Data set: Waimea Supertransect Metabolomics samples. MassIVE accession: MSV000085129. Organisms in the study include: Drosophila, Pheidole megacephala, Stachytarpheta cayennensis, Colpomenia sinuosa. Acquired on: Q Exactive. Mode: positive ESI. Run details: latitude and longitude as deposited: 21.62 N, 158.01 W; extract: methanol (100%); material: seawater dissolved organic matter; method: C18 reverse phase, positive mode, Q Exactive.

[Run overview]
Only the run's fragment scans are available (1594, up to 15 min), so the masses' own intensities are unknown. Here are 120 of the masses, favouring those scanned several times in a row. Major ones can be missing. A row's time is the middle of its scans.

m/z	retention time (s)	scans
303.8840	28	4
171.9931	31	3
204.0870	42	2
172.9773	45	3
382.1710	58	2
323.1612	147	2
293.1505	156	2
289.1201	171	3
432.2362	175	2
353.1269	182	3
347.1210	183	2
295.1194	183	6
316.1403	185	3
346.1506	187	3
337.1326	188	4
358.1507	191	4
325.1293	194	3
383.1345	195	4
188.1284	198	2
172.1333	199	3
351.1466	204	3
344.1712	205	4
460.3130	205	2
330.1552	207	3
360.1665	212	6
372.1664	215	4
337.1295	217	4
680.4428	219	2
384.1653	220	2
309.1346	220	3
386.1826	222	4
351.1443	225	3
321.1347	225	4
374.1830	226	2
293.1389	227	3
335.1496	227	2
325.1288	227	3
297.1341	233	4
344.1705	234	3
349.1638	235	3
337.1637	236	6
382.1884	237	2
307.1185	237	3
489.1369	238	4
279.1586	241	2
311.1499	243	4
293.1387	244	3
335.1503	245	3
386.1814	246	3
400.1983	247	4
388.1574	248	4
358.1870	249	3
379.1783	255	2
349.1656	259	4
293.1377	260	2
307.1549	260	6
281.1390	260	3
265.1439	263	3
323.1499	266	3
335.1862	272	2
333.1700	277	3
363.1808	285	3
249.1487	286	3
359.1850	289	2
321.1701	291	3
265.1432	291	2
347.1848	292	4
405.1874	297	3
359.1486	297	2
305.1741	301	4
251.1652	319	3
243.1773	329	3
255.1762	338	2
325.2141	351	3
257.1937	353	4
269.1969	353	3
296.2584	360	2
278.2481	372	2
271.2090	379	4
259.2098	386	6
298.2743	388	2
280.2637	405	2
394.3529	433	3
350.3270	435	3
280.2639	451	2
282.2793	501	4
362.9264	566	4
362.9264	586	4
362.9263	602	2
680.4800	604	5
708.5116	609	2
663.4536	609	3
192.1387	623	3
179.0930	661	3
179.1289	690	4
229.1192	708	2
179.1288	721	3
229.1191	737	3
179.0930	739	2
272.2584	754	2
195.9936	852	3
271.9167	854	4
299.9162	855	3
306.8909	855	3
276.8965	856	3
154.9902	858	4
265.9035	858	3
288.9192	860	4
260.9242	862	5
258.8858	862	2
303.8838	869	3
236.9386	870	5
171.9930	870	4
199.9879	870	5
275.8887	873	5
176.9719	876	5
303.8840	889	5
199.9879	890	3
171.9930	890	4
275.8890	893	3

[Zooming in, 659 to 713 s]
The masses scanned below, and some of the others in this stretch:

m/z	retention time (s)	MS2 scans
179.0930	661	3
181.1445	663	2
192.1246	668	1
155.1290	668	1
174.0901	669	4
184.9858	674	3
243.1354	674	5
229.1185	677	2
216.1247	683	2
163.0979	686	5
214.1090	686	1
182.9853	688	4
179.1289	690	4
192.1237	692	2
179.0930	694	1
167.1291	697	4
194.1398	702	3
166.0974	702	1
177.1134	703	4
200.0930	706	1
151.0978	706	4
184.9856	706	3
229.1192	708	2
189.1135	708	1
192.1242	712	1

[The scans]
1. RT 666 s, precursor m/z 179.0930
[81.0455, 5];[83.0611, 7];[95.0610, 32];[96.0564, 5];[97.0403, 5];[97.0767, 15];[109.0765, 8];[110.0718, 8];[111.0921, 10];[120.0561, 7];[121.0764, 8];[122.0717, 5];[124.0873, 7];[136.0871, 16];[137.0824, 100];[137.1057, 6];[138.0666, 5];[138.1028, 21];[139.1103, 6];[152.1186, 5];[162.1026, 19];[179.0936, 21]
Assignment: Ion C8H11N4O+, likely [M+H]+ of C8H10N4O; structure open.
Peak assignments:
- m/z 179.0936 precursor
- m/z 138.0666 C6H8N3O+ (loss of C2H3N)
- m/z 137.0824 C6H9N4+ (loss of C2H2O)
- m/z 136.0871 C7H10N3+ (loss of HNCO)
- m/z 124.0873 C6H10N3+ (loss of C2HNO)
- m/z 122.0717 C6H8N3+ (loss of C2H3NO)
- m/z 121.0764 C7H9N2+ (loss of CH2N2O)
- m/z 120.0561 C6H6N3+ (loss of C2H5NO)
- m/z 111.0921 C6H11N2+ (loss of C2N2O)
- m/z 110.0718 C5H8N3+ (loss of C3H3NO)
- m/z 109.0765 C6H9N2+ (loss of C2H2N2O)
- m/z 97.0767 C5H9N2+ (loss of C3H2N2O)
- m/z 97.0403 C4H5N2O+ (loss of C4H6N2)
- m/z 96.0564 C4H6N3+ (loss of C4H5NO)
- m/z 95.0610 C5H7N2+ (loss of C3H4N2O)
- m/z 83.0611 C4H7N2+ (loss of C4H4N2O)
- m/z 81.0455 C4H5N2+ (loss of C4H6N2O)

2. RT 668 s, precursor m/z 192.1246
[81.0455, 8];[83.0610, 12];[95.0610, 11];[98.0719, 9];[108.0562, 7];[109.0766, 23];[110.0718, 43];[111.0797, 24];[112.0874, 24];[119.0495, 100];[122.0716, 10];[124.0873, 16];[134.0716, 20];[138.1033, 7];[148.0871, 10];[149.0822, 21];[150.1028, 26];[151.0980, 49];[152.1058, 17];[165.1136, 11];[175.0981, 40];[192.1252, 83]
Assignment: The ion is C9H14N5+.
Peak assignments:
- m/z 192.1252 precursor
- m/z 175.0981 C9H11N4+ (loss of NH3)
- m/z 165.1136 C8H13N4+ (loss of HCN)
- m/z 152.1058 C7H12N4+•
- m/z 151.0980 C7H11N4+ (loss of C2H3N)
- m/z 150.1028 C8H12N3+ (loss of CH2N2)
- m/z 149.0822 C7H9N4+ (loss of C2H5N)
- m/z 148.0871 C8H10N3+ (loss of CH4N2)
- m/z 138.1033 C7H12N3+ (loss of C2H2N2)
- m/z 134.0716 C7H8N3+ (loss of C2H6N2)
- m/z 124.0873 C6H10N3+ (loss of C3H4N2)
- m/z 122.0716 C6H8N3+ (loss of C3H6N2)
- m/z 112.0874 C5H10N3+ (loss of C4H4N2)
- m/z 110.0718 C5H8N3+ (loss of C4H6N2)
- m/z 109.0766 C6H9N2+ (loss of C3H5N3)
- m/z 108.0562 C5H6N3+ (loss of C4H8N2)
- m/z 98.0719 C4H8N3+ (loss of C5H6N2)
- m/z 95.0610 C5H7N2+ (loss of C4H7N3)
- m/z 83.0610 C4H7N2+ (loss of C5H7N3)
- m/z 81.0455 C4H5N2+ (loss of C5H9N3)

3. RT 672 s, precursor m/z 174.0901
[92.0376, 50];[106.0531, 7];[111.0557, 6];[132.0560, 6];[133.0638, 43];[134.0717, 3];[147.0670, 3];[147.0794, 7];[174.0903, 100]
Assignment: Mass differences fit HCN to 147.0794. Formula: undetermined. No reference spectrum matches.

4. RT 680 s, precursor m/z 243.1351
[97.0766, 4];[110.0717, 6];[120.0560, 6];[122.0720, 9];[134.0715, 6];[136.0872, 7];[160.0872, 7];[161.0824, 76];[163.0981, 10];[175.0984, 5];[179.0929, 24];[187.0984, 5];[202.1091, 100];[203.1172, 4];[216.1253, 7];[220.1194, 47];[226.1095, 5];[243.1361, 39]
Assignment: The ion is C12H15N6+. Another ion of the same compound would help confirm this.
Peak assignments:
- m/z 243.1361 precursor
- m/z 226.1095 C12H12N5+ (loss of NH3)
- m/z 216.1253 C11H14N5+ (loss of HCN)
- m/z 202.1091 C10H12N5+ (loss of C2H3N)
- m/z 187.0984 C10H11N4+ (loss of C2H4N2)
- m/z 175.0984 C9H11N4+ (loss of C3H4N2)
- m/z 163.0981 C8H11N4+ (loss of C4H4N2)
- m/z 161.0824 C8H9N4+ (loss of C4H6N2)
- m/z 160.0872 C9H10N3+ (loss of C3H5N3)
- m/z 136.0872 C7H10N3+ (loss of C5H5N3)
- m/z 134.0715 C7H8N3+ (loss of C5H7N3)
- m/z 122.0720 C6H8N3+ (loss of C6H7N3)
- m/z 120.0560 C6H6N3+ (loss of C6H9N3)
- m/z 110.0717 C5H8N3+ (loss of C7H7N3)
- m/z 97.0766 C5H9N2+ (loss of C7H6N4)

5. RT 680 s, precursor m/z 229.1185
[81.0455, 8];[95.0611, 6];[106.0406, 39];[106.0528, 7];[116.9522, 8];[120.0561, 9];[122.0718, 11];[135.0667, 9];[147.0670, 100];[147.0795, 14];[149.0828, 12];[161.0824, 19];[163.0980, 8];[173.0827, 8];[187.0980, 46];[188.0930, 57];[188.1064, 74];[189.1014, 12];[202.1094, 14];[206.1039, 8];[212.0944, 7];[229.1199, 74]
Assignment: Ion formula probably C11H13N6+.
Peak assignments:
- m/z 229.1199 precursor
- m/z 212.0944 C11H10N5+ (loss of NH3)
- m/z 202.1094 C10H12N5+ (loss of HCN)
- m/z 188.1064 C10H12N4+•
- m/z 188.0930 C9H10N5+ (loss of C2H3N)
- m/z 187.0980 C10H11N4+ (loss of CH2N2)
- m/z 173.0827 C9H9N4+ (loss of C2H4N2)
- m/z 163.0980 C8H11N4+ (loss of C3H2N2)
- m/z 161.0824 C8H9N4+ (loss of C3H4N2)
- m/z 149.0828 C7H9N4+ (loss of C4H4N2)
- m/z 147.0795 C8H9N3+•
- m/z 147.0670 C7H7N4+ (loss of C4H6N2)
- m/z 135.0667 C6H7N4+ (loss of C5H6N2)
- m/z 122.0718 C6H8N3+ (loss of C5H5N3)
- m/z 120.0561 C6H6N3+ (loss of C5H7N3)
- m/z 106.0406 C5H4N3+ (loss of C6H9N3)
- m/z 95.0611 C5H7N2+ (loss of C6H6N4)
- m/z 81.0455 C4H5N2+ (loss of C7H8N4)

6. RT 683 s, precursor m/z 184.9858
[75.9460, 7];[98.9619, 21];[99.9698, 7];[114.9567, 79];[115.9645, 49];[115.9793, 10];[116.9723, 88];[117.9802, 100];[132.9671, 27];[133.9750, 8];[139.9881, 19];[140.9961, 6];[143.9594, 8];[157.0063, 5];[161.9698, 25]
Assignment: Reads as inorganic or metal-containing ion.

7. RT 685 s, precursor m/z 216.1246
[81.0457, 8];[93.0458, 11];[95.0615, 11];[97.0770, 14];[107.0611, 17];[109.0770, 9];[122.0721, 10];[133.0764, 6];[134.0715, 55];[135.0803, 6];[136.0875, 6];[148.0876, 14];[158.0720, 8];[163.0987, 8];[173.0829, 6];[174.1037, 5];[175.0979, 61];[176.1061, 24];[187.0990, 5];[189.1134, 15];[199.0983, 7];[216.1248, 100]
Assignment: The ion is C11H14N5+.
Peak assignments:
- m/z 216.1248 precursor
- m/z 199.0983 C11H11N4+ (loss of NH3)
- m/z 189.1134 C10H13N4+ (loss of HCN)
- m/z 187.0990 C10H11N4+ (loss of CH3N)
- m/z 176.1061 C9H12N4+•
- m/z 175.0979 C9H11N4+ (loss of C2H3N)
- m/z 174.1037 C10H12N3+ (loss of CH2N2)
- m/z 173.0829 C9H9N4+ (loss of C2H5N)
- m/z 163.0987 C8H11N4+ (loss of C3H3N)
- m/z 158.0720 C9H8N3+ (loss of C2H6N2)
- m/z 148.0876 C8H10N3+ (loss of C3H4N2)
- m/z 136.0875 C7H10N3+ (loss of C4H4N2)
- m/z 134.0715 C7H8N3+ (loss of C4H6N2)
- m/z 133.0764 C8H9N2+ (loss of C3H5N3)
- m/z 122.0721 C6H8N3+ (loss of C5H6N2)
- m/z 109.0770 C6H9N2+ (loss of C5H5N3)
- m/z 107.0611 C6H7N2+ (loss of C5H7N3)
- m/z 97.0770 C5H9N2+ (loss of C6H5N3)
- m/z 95.0615 C5H7N2+ (loss of C6H7N3)
- m/z 93.0458 C5H5N2+ (loss of C6H9N3)
- m/z 81.0457 C4H5N2+ (loss of C7H9N3)

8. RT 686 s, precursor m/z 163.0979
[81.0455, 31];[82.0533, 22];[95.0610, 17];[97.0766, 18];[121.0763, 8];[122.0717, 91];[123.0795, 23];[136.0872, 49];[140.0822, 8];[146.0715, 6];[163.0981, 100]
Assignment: The ion is C8H11N4+.
Peak assignments:
- m/z 163.0981 precursor
- m/z 146.0715 C8H8N3+ (loss of NH3)
- m/z 136.0872 C7H10N3+ (loss of HCN)
- m/z 123.0795 C6H9N3+•
- m/z 122.0717 C6H8N3+ (loss of C2H3N)
- m/z 121.0763 C7H9N2+ (loss of CH2N2)
- m/z 97.0766 C5H9N2+ (loss of C3H2N2)
- m/z 95.0610 C5H7N2+ (loss of C3H4N2)
- m/z 81.0455 C4H5N2+ (loss of C4H6N2)

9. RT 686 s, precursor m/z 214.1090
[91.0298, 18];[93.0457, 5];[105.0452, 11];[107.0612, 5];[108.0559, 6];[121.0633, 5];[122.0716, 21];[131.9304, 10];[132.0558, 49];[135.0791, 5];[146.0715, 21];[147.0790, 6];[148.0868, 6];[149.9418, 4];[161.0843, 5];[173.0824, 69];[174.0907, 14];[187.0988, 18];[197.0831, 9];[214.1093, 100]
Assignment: The ion is C11H12N5+.
Peak assignments:
- m/z 214.1093 precursor
- m/z 197.0831 C11H9N4+ (loss of NH3)
- m/z 187.0988 C10H11N4+ (loss of HCN)
- m/z 174.0907 C9H10N4+•
- m/z 173.0824 C9H9N4+ (loss of C2H3N)
- m/z 148.0868 C8H10N3+ (loss of C3H2N2)
- m/z 146.0715 C8H8N3+ (loss of C3H4N2)
- m/z 132.0558 C7H6N3+ (loss of C4H6N2)
- m/z 122.0716 C6H8N3+ (loss of C5H4N2)
- m/z 108.0559 C5H6N3+ (loss of C6H6N2)
- m/z 107.0612 C6H7N2+ (loss of C5H5N3)
- m/z 105.0452 C6H5N2+ (loss of C5H7N3)
- m/z 93.0457 C5H5N2+ (loss of C6H7N3)
- m/z 91.0298 C5H3N2+ (loss of C6H9N3)

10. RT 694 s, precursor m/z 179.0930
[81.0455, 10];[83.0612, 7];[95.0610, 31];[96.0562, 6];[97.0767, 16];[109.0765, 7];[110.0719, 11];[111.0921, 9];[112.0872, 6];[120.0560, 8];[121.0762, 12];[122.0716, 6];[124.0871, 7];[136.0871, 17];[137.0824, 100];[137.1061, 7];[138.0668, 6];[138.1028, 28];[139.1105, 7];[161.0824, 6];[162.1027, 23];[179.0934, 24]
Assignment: Ion C8H11N4O+, likely [M+H]+ of C8H10N4O; structure open.
Peak assignments:
- m/z 179.0934 precursor
- m/z 161.0824 C8H9N4+ (loss of H2O)
- m/z 138.0668 C6H8N3O+ (loss of C2H3N)
- m/z 137.0824 C6H9N4+ (loss of C2H2O)
- m/z 136.0871 C7H10N3+ (loss of HNCO)
- m/z 124.0871 C6H10N3+ (loss of C2HNO)
- m/z 122.0716 C6H8N3+ (loss of C2H3NO)
- m/z 121.0762 C7H9N2+ (loss of CH2N2O)
- m/z 120.0560 C6H6N3+ (loss of C2H5NO)
- m/z 112.0872 C5H10N3+ (loss of C3HNO)
- m/z 111.0921 C6H11N2+ (loss of C2N2O)
- m/z 110.0719 C5H8N3+ (loss of C3H3NO)
- m/z 109.0765 C6H9N2+ (loss of C2H2N2O)
- m/z 97.0767 C5H9N2+ (loss of C3H2N2O)
- m/z 96.0562 C4H6N3+ (loss of C4H5NO)
- m/z 95.0610 C5H7N2+ (loss of C3H4N2O)
- m/z 83.0612 C4H7N2+ (loss of C4H4N2O)
- m/z 81.0455 C4H5N2+ (loss of C4H6N2O)

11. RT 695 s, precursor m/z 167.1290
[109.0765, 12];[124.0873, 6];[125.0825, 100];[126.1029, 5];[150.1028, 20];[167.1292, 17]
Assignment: Ion C8H15N4+, likely [M+H]+ of C8H14N4; structure open.
Peak assignments:
- m/z 167.1292 precursor
- m/z 150.1028 C8H12N3+ (loss of NH3)
- m/z 126.1029 C6H12N3+ (loss of C2H3N)
- m/z 125.0825 C5H9N4+ (loss of C3H6)
- m/z 124.0873 C6H10N3+ (loss of C2H5N)
- m/z 109.0765 C6H9N2+ (loss of C2H6N2)

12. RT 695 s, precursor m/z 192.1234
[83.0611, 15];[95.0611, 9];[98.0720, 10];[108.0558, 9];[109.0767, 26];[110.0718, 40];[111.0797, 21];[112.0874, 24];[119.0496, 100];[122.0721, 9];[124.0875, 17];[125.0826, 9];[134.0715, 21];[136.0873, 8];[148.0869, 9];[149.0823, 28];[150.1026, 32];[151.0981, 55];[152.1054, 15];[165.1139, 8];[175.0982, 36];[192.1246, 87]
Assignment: The ion is C9H14N5+.
Peak assignments:
- m/z 192.1246 precursor
- m/z 175.0982 C9H11N4+ (loss of NH3)
- m/z 165.1139 C8H13N4+ (loss of HCN)
- m/z 152.1054 C7H12N4+•
- m/z 151.0981 C7H11N4+ (loss of C2H3N)
- m/z 150.1026 C8H12N3+ (loss of CH2N2)
- m/z 149.0823 C7H9N4+ (loss of C2H5N)
- m/z 148.0869 C8H10N3+ (loss of CH4N2)
- m/z 136.0873 C7H10N3+ (loss of C2H4N2)
- m/z 134.0715 C7H8N3+ (loss of C2H6N2)
- m/z 125.0826 C5H9N4+ (loss of C4H5N)
- m/z 124.0875 C6H10N3+ (loss of C3H4N2)
- m/z 122.0721 C6H8N3+ (loss of C3H6N2)
- m/z 112.0874 C5H10N3+ (loss of C4H4N2)
- m/z 110.0718 C5H8N3+ (loss of C4H6N2)
- m/z 109.0767 C6H9N2+ (loss of C3H5N3)
- m/z 108.0558 C5H6N3+ (loss of C4H8N2)
- m/z 98.0720 C4H8N3+ (loss of C5H6N2)
- m/z 95.0611 C5H7N2+ (loss of C4H7N3)
- m/z 83.0611 C4H7N2+ (loss of C5H7N3)

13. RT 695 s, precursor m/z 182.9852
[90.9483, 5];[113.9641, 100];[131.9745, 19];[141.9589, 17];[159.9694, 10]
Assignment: Reads as inorganic or metal-containing ion.

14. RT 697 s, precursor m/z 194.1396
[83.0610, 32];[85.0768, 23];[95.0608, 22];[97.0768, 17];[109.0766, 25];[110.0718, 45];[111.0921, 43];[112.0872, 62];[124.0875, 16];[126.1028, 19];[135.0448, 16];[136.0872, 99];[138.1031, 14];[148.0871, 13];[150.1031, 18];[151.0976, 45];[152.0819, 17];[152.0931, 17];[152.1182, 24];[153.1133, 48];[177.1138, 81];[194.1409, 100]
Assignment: The ion is C9H16N5+.
Peak assignments:
- m/z 194.1409 precursor
- m/z 153.1133 C7H13N4+ (loss of C2H3N)
- m/z 152.1182 C8H14N3+ (loss of CH2N2)
- m/z 152.0931 C6H10N5+ (loss of C3H6)
- m/z 151.0976 C7H11N4+ (loss of C2H5N)
- m/z 150.1031 C8H12N3+ (loss of CH4N2)
- m/z 148.0871 C8H10N3+ (loss of CH6N2)
- m/z 138.1031 C7H12N3+ (loss of C2H4N2)
- m/z 136.0872 C7H10N3+ (loss of C2H6N2)
- m/z 126.1028 C6H12N3+ (loss of C3H4N2)
- m/z 124.0875 C6H10N3+ (loss of C3H6N2)
- m/z 112.0872 C5H10N3+ (loss of C4H6N2)
- m/z 111.0921 C6H11N2+ (loss of C3H5N3)
- m/z 110.0718 C5H8N3+ (loss of C4H8N2)
- m/z 109.0766 C6H9N2+ (loss of C3H7N3)
- m/z 97.0768 C5H9N2+ (loss of C4H7N3)
- m/z 95.0608 C5H7N2+ (loss of C4H9N3)
- m/z 85.0768 C4H9N2+ (loss of C5H7N3)
- m/z 83.0610 C4H7N2+ (loss of C5H9N3)

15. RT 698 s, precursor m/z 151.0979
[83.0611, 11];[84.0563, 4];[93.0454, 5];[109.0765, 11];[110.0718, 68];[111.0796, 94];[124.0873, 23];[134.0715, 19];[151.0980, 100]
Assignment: The ion is C7H11N4+.
Peak assignments:
- m/z 151.0980 precursor
- m/z 134.0715 C7H8N3+ (loss of NH3)
- m/z 124.0873 C6H10N3+ (loss of HCN)
- m/z 110.0718 C5H8N3+ (loss of C2H3N)
- m/z 109.0765 C6H9N2+ (loss of CH2N2)
- m/z 93.0454 C5H5N2+ (loss of C2H6N2)
- m/z 84.0563 C3H6N3+ (loss of C4H5N)
- m/z 83.0611 C4H7N2+ (loss of C3H4N2)

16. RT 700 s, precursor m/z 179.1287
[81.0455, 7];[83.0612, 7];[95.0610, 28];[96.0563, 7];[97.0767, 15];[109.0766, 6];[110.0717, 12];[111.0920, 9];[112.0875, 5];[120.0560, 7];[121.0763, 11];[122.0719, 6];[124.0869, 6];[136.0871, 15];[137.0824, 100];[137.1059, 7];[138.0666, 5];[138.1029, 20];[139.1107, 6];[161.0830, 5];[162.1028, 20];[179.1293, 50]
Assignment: The ion is C9H15N4+.
Peak assignments:
- m/z 179.1293 precursor
- m/z 162.1028 C9H12N3+ (loss of NH3)
- m/z 138.1029 C7H12N3+ (loss of C2H3N)
- m/z 137.0824 C6H9N4+ (loss of C3H6)
- m/z 136.0871 C7H10N3+ (loss of C2H5N)
- m/z 124.0869 C6H10N3+ (loss of C3H5N)
- m/z 122.0719 C6H8N3+ (loss of C3H7N)
- m/z 121.0763 C7H9N2+ (loss of C2H6N2)
- m/z 120.0560 C6H6N3+ (loss of C3H9N)
- m/z 112.0875 C5H10N3+ (loss of C4H5N)
- m/z 111.0920 C6H11N2+ (loss of C3H4N2)
- m/z 110.0717 C5H8N3+ (loss of C4H7N)
- m/z 109.0766 C6H9N2+ (loss of C3H6N2)
- m/z 97.0767 C5H9N2+ (loss of C4H6N2)
- m/z 96.0563 C4H6N3+ (loss of C5H9N)
- m/z 95.0610 C5H7N2+ (loss of C4H8N2)
- m/z 83.0612 C4H7N2+ (loss of C5H8N2)
- m/z 81.0455 C4H5N2+ (loss of C5H10N2)

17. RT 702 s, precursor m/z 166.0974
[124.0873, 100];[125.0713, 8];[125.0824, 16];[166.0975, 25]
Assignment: Ion C8H12N3O+, likely [M+H]+ of C8H11N3O; structure open.
Peak assignments:
- m/z 166.0975 precursor
- m/z 125.0713 C6H9N2O+ (loss of C2H3N)
- m/z 124.0873 C6H10N3+ (loss of C2H2O)
Chance of each structure for C8H11N3O [M+H]+:
- N-(2,5-dimethylpyrimidin-4-yl)acetamide, CC(=O)Nc1nc(C)ncc1C (in silico) (0.09)
- CC(=O)Nc1cnc(C)nc1C (in silico) (0.04)
- CC(=O)Nc1nc(C)cnc1C (in silico) (0.04)
- none of these (0.83)

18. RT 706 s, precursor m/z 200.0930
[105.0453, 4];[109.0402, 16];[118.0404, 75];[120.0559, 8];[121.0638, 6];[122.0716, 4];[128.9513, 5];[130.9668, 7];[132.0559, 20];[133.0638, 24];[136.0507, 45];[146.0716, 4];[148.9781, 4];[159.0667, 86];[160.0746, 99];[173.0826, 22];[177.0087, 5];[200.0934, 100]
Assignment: The ion is C10H10N5+.
Peak assignments:
- m/z 200.0934 precursor
- m/z 173.0826 C9H9N4+ (loss of HCN)
- m/z 160.0746 C8H8N4+•
- m/z 159.0667 C8H7N4+ (loss of C2H3N)
- m/z 146.0716 C8H8N3+ (loss of C2H2N2)
- m/z 133.0638 C7H7N3+•
- m/z 132.0559 C7H6N3+ (loss of C3H4N2)
- m/z 122.0716 C6H8N3+ (loss of C4H2N2)
- m/z 120.0559 C6H6N3+ (loss of C4H4N2)
- m/z 118.0404 C6H4N3+ (loss of C4H6N2)
- m/z 105.0453 C6H5N2+ (loss of C4H5N3)

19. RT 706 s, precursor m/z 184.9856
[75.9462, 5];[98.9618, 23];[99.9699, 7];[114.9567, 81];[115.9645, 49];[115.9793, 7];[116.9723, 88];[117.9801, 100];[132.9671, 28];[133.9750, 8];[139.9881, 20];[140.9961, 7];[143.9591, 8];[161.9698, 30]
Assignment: Reads as inorganic or metal-containing ion.

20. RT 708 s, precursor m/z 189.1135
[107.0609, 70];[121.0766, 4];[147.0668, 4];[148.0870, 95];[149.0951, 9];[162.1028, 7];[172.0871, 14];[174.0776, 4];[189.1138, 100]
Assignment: The ion is C10H13N4+.
Peak assignments:
- m/z 189.1138 precursor
- m/z 172.0871 C10H10N3+ (loss of NH3)
- m/z 162.1028 C9H12N3+ (loss of HCN)
- m/z 148.0870 C8H10N3+ (loss of C2H3N)
- m/z 147.0668 C7H7N4+ (loss of C3H6)
- m/z 121.0766 C7H9N2+ (loss of C3H4N2)
- m/z 107.0609 C6H7N2+ (loss of C4H6N2)

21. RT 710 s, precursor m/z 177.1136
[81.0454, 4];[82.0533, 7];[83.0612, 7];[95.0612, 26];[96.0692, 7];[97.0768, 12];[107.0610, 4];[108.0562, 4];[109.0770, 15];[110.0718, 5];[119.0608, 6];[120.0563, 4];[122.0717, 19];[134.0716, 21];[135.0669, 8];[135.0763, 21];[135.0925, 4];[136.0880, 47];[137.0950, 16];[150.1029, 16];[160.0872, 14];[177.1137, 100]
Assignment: The ion is C9H13N4+.
Peak assignments:
- m/z 177.1137 precursor
- m/z 160.0872 C9H10N3+ (loss of NH3)
- m/z 150.1029 C8H12N3+ (loss of HCN)
- m/z 137.0950 C7H11N3+•
- m/z 136.0880 C7H10N3+ (loss of C2H3N)
- m/z 135.0925 C8H11N2+ (loss of CH2N2)
- m/z 135.0669 C6H7N4+ (loss of C3H6)
- m/z 134.0716 C7H8N3+ (loss of C2H5N)
- m/z 122.0717 C6H8N3+ (loss of C3H5N)
- m/z 120.0563 C6H6N3+ (loss of C3H7N)
- m/z 119.0608 C7H7N2+ (loss of C2H6N2)
- m/z 110.0718 C5H8N3+ (loss of C4H5N)
- m/z 109.0770 C6H9N2+ (loss of C3H4N2)
- m/z 108.0562 C5H6N3+ (loss of C4H7N)
- m/z 107.0610 C6H7N2+ (loss of C3H6N2)
- m/z 97.0768 C5H9N2+ (loss of C4H4N2)
- m/z 95.0612 C5H7N2+ (loss of C4H6N2)
- m/z 83.0612 C4H7N2+ (loss of C5H6N2)
- m/z 81.0454 C4H5N2+ (loss of C5H8N2)

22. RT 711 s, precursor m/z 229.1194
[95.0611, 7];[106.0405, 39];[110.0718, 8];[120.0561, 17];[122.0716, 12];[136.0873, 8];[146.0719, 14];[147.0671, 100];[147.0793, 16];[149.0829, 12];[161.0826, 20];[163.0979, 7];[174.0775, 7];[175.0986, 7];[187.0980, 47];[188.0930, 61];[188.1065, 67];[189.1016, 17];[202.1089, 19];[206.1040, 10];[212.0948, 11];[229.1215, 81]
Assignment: Ion formula probably C11H13N6+.
Peak assignments:
- m/z 229.1215 precursor
- m/z 212.0948 C11H10N5+ (loss of NH3)
- m/z 202.1089 C10H12N5+ (loss of HCN)
- m/z 189.1016 C9H11N5+•
- m/z 188.1065 C10H12N4+•
- m/z 188.0930 C9H10N5+ (loss of C2H3N)
- m/z 187.0980 C10H11N4+ (loss of CH2N2)
- m/z 175.0986 C9H11N4+ (loss of C2H2N2)
- m/z 174.0775 C8H8N5+ (loss of C3H5N)
- m/z 163.0979 C8H11N4+ (loss of C3H2N2)
- m/z 161.0826 C8H9N4+ (loss of C3H4N2)
- m/z 149.0829 C7H9N4+ (loss of C4H4N2)
- m/z 147.0793 C8H9N3+•
- m/z 147.0671 C7H7N4+ (loss of C4H6N2)
- m/z 146.0719 C8H8N3+ (loss of C3H5N3)
- m/z 136.0873 C7H10N3+ (loss of C4H3N3)
- m/z 122.0716 C6H8N3+ (loss of C5H5N3)
- m/z 120.0561 C6H6N3+ (loss of C5H7N3)
- m/z 110.0718 C5H8N3+ (loss of C6H5N3)
- m/z 106.0405 C5H4N3+ (loss of C6H9N3)
- m/z 95.0611 C5H7N2+ (loss of C6H6N4)

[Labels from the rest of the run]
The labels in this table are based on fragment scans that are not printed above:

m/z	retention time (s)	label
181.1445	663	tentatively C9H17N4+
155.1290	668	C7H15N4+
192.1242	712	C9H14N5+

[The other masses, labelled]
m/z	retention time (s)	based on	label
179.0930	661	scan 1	probably C8H10N4O [M+H]+
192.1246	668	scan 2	C9H14N5+
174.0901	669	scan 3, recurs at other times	no label (perhaps background, or a peak's tail)
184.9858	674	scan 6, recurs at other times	probably an inorganic or metal-containing ion (perhaps background, or a peak's tail)
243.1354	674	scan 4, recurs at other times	probably C12H15N6+ (perhaps background, or a peak's tail)
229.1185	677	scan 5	tentatively C11H13N6+
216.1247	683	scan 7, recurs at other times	C11H14N5+ (perhaps background, or a peak's tail)
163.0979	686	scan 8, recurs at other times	C8H11N4+ (perhaps background, or a peak's tail)
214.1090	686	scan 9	C11H12N5+
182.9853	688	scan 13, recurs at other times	probably an inorganic or metal-containing ion (perhaps background, or a peak's tail)
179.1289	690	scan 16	C9H15N4+
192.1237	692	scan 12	C9H14N5+
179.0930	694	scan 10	probably C8H10N4O [M+H]+
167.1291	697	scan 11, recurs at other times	probably C8H14N4 [M+H]+ (perhaps background, or a peak's tail)
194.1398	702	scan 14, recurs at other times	C9H16N5+ (perhaps background, or a peak's tail)
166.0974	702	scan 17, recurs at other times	probably C8H11N3O [M+H]+ (perhaps background, or a peak's tail)
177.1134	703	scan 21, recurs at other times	C9H13N4+ (perhaps background, or a peak's tail)
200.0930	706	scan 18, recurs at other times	C10H10N5+ (perhaps background, or a peak's tail)
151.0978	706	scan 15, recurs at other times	C7H11N4+ (perhaps background, or a peak's tail)
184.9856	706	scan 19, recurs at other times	probably an inorganic or metal-containing ion (perhaps background, or a peak's tail)
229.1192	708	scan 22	tentatively C11H13N6+
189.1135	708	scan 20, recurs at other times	C10H13N4+ (perhaps background, or a peak's tail)